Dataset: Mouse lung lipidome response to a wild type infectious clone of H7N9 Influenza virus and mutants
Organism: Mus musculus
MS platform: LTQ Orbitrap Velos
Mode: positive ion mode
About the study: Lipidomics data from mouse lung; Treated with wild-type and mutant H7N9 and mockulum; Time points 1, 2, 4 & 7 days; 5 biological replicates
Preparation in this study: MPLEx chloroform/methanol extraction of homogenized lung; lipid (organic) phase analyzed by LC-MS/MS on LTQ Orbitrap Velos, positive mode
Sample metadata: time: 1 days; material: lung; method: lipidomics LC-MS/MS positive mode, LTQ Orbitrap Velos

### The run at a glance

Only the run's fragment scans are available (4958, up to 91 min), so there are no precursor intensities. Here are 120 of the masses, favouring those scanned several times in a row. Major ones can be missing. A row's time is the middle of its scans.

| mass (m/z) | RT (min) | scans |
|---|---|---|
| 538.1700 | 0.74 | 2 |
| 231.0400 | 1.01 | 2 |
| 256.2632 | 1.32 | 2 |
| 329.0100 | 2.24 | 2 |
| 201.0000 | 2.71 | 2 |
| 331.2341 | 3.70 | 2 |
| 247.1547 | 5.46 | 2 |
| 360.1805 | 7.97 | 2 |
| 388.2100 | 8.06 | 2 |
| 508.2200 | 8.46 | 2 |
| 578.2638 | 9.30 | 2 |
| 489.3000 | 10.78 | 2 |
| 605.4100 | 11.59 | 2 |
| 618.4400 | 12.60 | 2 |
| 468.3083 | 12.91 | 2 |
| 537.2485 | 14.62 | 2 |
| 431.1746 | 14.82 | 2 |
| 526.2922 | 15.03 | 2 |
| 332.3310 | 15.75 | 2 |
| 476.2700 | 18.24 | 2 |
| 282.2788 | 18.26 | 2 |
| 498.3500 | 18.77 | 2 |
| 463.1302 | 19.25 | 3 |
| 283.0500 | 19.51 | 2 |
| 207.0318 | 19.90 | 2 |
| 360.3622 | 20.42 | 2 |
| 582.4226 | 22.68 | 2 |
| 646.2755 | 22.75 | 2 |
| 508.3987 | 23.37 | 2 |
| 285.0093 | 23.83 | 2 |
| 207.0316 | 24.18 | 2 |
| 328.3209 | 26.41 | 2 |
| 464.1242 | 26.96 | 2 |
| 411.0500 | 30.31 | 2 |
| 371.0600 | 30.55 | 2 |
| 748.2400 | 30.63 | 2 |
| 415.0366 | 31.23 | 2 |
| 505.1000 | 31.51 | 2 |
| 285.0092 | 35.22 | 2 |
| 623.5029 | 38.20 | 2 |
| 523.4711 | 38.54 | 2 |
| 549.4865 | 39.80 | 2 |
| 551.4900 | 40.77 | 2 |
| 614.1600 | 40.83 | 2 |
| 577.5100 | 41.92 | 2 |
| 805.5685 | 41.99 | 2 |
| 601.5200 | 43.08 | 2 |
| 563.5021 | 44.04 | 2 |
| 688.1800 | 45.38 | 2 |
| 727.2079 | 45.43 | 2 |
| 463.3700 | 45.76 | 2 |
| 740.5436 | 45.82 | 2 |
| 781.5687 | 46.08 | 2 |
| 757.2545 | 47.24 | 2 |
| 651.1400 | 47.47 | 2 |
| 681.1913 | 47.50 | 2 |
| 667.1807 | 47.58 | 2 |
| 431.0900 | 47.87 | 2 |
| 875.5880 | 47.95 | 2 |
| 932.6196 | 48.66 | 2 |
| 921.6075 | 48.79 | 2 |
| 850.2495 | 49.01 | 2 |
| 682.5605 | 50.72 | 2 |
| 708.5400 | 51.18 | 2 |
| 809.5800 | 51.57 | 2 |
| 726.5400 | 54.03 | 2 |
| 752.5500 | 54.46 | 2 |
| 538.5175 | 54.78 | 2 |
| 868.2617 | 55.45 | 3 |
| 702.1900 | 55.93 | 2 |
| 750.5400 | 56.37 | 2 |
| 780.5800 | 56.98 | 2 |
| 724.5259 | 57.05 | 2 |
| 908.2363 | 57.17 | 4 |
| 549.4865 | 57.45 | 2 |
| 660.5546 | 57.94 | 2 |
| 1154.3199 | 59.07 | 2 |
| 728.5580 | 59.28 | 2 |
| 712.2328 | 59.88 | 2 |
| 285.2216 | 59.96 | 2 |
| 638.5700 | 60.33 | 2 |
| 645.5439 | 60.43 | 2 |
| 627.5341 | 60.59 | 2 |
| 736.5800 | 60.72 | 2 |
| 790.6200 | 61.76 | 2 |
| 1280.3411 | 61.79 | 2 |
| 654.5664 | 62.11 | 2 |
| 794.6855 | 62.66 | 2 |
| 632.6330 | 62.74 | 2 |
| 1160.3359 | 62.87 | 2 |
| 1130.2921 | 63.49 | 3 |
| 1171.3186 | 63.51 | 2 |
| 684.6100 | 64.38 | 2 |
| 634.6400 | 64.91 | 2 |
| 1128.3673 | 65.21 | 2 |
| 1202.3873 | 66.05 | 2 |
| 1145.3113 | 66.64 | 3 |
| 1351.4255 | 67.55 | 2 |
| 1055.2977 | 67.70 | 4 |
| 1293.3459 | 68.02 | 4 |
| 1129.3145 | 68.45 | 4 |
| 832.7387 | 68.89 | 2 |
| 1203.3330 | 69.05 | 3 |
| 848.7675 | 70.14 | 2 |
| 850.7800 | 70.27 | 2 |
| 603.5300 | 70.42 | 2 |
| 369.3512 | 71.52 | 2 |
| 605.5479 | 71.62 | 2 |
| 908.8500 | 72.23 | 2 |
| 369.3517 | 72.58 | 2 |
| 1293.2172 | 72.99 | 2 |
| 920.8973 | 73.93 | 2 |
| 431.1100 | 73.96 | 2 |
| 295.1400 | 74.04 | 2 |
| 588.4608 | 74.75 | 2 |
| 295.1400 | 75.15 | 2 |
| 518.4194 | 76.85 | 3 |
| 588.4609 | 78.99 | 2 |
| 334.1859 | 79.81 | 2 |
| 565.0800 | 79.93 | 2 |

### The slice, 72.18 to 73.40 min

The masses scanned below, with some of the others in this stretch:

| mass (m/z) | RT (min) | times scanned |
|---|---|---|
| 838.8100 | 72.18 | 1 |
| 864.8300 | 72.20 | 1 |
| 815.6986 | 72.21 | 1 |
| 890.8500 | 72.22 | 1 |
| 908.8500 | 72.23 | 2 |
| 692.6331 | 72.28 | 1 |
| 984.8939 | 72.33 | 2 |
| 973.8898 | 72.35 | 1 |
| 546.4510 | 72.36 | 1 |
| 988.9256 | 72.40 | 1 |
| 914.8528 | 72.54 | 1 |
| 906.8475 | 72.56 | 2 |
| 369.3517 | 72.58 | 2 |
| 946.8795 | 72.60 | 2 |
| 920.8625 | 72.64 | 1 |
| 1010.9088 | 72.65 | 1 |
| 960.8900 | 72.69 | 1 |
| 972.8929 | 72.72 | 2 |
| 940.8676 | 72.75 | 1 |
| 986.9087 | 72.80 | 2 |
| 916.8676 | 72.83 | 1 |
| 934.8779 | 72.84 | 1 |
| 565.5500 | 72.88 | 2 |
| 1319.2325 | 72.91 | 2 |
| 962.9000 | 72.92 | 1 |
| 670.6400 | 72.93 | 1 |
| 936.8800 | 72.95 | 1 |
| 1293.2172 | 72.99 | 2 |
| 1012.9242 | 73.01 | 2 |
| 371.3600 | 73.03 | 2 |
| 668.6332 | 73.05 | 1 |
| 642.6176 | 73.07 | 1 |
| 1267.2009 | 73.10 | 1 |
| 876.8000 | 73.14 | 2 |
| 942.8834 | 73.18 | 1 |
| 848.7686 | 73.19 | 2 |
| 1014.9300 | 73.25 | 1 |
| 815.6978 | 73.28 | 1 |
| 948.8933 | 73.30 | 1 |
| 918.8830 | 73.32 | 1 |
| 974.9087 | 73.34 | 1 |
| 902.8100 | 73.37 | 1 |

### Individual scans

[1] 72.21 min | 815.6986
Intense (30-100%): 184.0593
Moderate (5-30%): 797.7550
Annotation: Tentative composition C47H96N2O6P+.

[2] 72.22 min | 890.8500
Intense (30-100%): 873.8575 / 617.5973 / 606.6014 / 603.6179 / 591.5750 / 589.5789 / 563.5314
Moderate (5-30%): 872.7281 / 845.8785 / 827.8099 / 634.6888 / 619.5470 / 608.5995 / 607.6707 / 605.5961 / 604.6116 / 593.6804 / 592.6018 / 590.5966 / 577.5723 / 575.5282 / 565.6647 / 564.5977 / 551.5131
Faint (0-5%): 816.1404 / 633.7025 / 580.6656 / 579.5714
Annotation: Tentative composition C57H112NO5+.

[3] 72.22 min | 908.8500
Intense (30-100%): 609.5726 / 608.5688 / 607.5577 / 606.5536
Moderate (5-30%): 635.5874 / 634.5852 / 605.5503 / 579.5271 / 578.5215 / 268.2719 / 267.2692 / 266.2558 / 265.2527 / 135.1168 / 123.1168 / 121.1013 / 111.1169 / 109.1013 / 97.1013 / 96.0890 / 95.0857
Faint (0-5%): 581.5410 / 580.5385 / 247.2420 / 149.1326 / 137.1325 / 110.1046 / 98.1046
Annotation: Tentative composition C57H112NO6+. The selected precursor is its M+2 isotope peak.

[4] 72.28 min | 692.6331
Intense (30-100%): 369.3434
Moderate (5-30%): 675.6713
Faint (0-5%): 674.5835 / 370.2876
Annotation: Ion formula C47H82NO2+; adduct and structure open. Some main peaks are unassigned, so the spectrum may be mixed.

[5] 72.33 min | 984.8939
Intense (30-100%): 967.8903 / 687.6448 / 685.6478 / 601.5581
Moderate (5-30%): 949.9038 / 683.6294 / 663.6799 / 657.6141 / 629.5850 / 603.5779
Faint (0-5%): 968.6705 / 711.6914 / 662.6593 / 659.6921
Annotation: Tentative composition C63H118NO6+. A better scan would help confirm this.
Peak formulas, by exact mass: 967.8903 C63H117NO5+•; 685.6478 C46H85O3+; 663.6799 C48H87+; 662.6593 C47H84N+; 629.5850 C42H77O3+; 601.5581 C40H73O3+

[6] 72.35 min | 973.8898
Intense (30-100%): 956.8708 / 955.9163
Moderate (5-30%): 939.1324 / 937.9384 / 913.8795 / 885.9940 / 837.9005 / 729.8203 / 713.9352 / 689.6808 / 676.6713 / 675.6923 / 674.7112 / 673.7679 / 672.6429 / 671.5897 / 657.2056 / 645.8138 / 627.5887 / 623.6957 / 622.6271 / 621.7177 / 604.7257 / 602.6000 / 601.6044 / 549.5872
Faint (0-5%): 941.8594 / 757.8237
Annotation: Tentative composition C61H117N2O6+. This ion alone may not settle the call.

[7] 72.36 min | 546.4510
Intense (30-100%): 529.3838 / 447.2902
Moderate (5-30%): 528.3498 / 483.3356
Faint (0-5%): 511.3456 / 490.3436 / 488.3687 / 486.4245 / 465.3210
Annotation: Tentative composition C34H60NO4+. A better scan would help confirm this. Some main peaks are unassigned, so the spectrum may be mixed.

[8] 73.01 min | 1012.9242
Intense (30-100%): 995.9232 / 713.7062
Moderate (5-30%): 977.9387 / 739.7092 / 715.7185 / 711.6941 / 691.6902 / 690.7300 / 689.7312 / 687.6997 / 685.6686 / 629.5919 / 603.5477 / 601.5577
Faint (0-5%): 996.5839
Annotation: Ion formula C65H122NO6+; adduct and structure open.
Peak formulas, by exact mass: 995.9232 C65H121NO5+•; 713.7062 C48H91NO2+•; 687.6997 C47H91O2+; 685.6686 C43H89O5+; 601.5577 C40H73O3+

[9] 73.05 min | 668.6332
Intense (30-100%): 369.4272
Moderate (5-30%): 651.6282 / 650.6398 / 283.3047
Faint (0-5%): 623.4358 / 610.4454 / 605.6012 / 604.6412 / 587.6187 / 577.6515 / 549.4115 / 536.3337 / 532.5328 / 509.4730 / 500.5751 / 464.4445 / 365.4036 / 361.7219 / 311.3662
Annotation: Tentative composition C45H82NO2+. A better scan would help confirm this. Some main peaks are unassigned, so the spectrum may be mixed.

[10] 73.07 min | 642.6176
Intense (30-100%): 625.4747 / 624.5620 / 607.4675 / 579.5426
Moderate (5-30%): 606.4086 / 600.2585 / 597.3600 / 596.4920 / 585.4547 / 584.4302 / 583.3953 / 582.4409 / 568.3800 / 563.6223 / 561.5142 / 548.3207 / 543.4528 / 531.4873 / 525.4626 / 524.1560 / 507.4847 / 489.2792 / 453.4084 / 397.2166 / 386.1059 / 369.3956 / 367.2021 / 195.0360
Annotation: Ion formula C43H80NO2+; adduct and structure open. A better scan would help confirm this.

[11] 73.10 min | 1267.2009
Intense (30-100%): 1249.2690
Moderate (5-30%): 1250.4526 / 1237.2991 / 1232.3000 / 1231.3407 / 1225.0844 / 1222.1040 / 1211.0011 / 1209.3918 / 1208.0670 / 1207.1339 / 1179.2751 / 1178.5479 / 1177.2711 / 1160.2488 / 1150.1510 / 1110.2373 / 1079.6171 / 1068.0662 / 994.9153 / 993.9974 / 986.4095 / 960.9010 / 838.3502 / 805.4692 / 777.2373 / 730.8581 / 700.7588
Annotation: Tentative composition C86H156NO4+. This ion alone may not settle the call.

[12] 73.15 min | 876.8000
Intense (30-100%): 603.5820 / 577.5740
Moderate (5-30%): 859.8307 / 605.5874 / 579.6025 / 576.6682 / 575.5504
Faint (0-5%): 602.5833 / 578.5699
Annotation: Ion formula C55H106NO6+; adduct and structure open. A better scan would help confirm this.

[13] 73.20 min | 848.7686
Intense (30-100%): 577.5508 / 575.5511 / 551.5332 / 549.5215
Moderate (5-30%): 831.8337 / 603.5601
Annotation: Ion formula C53H102NO6+; adduct and structure open. A better scan would help confirm this.

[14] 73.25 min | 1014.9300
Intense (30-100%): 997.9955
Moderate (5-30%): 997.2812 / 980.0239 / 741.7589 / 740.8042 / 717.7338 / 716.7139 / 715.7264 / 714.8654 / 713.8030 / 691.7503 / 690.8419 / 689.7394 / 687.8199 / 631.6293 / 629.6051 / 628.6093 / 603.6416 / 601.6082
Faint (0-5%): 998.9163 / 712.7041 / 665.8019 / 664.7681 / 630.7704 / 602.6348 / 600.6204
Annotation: Tentative composition C65H122NO6+. The selected precursor is its M+2 isotope peak.

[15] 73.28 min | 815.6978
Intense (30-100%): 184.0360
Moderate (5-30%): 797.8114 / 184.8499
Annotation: Tentative composition C47H96N2O6P+. A better scan would help confirm this.
Peak formulas, by exact mass: 184.0360 C4H11NO5P+

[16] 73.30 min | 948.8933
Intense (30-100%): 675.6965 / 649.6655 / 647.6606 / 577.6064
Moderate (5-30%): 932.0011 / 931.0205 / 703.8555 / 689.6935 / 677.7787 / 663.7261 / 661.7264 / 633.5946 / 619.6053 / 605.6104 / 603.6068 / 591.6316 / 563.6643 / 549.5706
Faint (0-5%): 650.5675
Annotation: Tentative composition C60H118NO6+.

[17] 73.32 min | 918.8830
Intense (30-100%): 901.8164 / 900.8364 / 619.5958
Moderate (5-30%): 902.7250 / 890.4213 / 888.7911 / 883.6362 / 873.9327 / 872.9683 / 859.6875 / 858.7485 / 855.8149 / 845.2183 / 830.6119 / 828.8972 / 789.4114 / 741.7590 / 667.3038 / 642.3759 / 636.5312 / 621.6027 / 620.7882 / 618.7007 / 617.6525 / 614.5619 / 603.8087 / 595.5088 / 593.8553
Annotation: Tentative composition C59H116NO5+.

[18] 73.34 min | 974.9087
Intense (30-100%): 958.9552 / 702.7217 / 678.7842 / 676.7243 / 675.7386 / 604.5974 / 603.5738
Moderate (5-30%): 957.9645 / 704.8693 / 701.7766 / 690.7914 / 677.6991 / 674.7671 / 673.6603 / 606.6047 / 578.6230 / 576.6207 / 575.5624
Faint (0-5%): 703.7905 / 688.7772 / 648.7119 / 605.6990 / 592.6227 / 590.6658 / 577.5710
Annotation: Tentative composition C62H120NO6+.

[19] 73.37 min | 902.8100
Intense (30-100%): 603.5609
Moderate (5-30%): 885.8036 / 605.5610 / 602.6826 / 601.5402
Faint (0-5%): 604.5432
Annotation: Tentative composition C57H108NO6+.
Peak formulas, by exact mass: 603.5609 C39H73NO3+•; 601.5402 C36H73O6+

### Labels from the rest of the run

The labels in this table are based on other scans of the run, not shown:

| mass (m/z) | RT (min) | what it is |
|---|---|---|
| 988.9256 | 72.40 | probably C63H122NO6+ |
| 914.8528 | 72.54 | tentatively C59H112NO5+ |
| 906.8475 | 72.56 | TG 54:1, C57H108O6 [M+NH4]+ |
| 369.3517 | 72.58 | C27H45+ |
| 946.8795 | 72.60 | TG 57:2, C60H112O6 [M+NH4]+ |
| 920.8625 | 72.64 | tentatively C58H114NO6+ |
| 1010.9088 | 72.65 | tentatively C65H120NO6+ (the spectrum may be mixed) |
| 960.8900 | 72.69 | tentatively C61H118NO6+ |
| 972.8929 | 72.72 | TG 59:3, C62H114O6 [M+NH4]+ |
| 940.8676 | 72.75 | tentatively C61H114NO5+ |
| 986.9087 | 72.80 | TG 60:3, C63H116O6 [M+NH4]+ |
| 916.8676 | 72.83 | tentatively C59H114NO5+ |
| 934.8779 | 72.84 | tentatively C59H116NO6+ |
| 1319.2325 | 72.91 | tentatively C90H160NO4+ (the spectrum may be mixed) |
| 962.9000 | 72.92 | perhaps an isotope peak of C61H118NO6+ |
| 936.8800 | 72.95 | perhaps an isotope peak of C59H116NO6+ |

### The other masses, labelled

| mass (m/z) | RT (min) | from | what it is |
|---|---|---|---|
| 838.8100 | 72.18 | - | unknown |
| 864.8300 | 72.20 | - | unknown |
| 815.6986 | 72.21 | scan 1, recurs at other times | tentatively C47H96N2O6P+ (perhaps background, or a peak's tail) |
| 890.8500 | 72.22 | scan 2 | tentatively C57H112NO5+ |
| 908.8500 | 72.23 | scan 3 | perhaps an isotope peak of C57H112NO6+ |
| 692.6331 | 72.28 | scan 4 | probably C47H82NO2+ (the spectrum may be mixed) |
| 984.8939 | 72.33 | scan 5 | tentatively C63H118NO6+ |
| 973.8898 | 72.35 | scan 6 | tentatively C61H117N2O6+ |
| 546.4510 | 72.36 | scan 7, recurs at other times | tentatively C34H60NO4+ (the spectrum may be mixed) (perhaps background, or a peak's tail) |
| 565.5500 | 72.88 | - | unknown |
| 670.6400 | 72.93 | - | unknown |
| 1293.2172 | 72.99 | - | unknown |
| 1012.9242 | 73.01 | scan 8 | C65H122NO6+ |
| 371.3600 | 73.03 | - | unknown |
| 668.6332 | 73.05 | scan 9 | tentatively C45H82NO2+ (the spectrum may be mixed) |
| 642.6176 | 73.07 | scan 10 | probably C43H80NO2+ |
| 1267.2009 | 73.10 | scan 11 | tentatively C86H156NO4+ |
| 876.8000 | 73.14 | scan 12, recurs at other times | probably C55H106NO6+ (perhaps background, or a peak's tail) |
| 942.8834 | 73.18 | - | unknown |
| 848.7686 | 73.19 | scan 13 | probably C53H102NO6+ |
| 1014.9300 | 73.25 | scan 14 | perhaps an isotope peak of C65H122NO6+ |
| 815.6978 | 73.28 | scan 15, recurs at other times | tentatively C47H96N2O6P+ (perhaps background, or a peak's tail) |
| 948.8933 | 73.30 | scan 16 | tentatively C60H118NO6+ |
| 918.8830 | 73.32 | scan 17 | tentatively C59H116NO5+ |
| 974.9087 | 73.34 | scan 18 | tentatively C62H120NO6+ |
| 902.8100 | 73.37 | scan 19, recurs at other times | tentatively C57H108NO6+ (perhaps background, or a peak's tail) |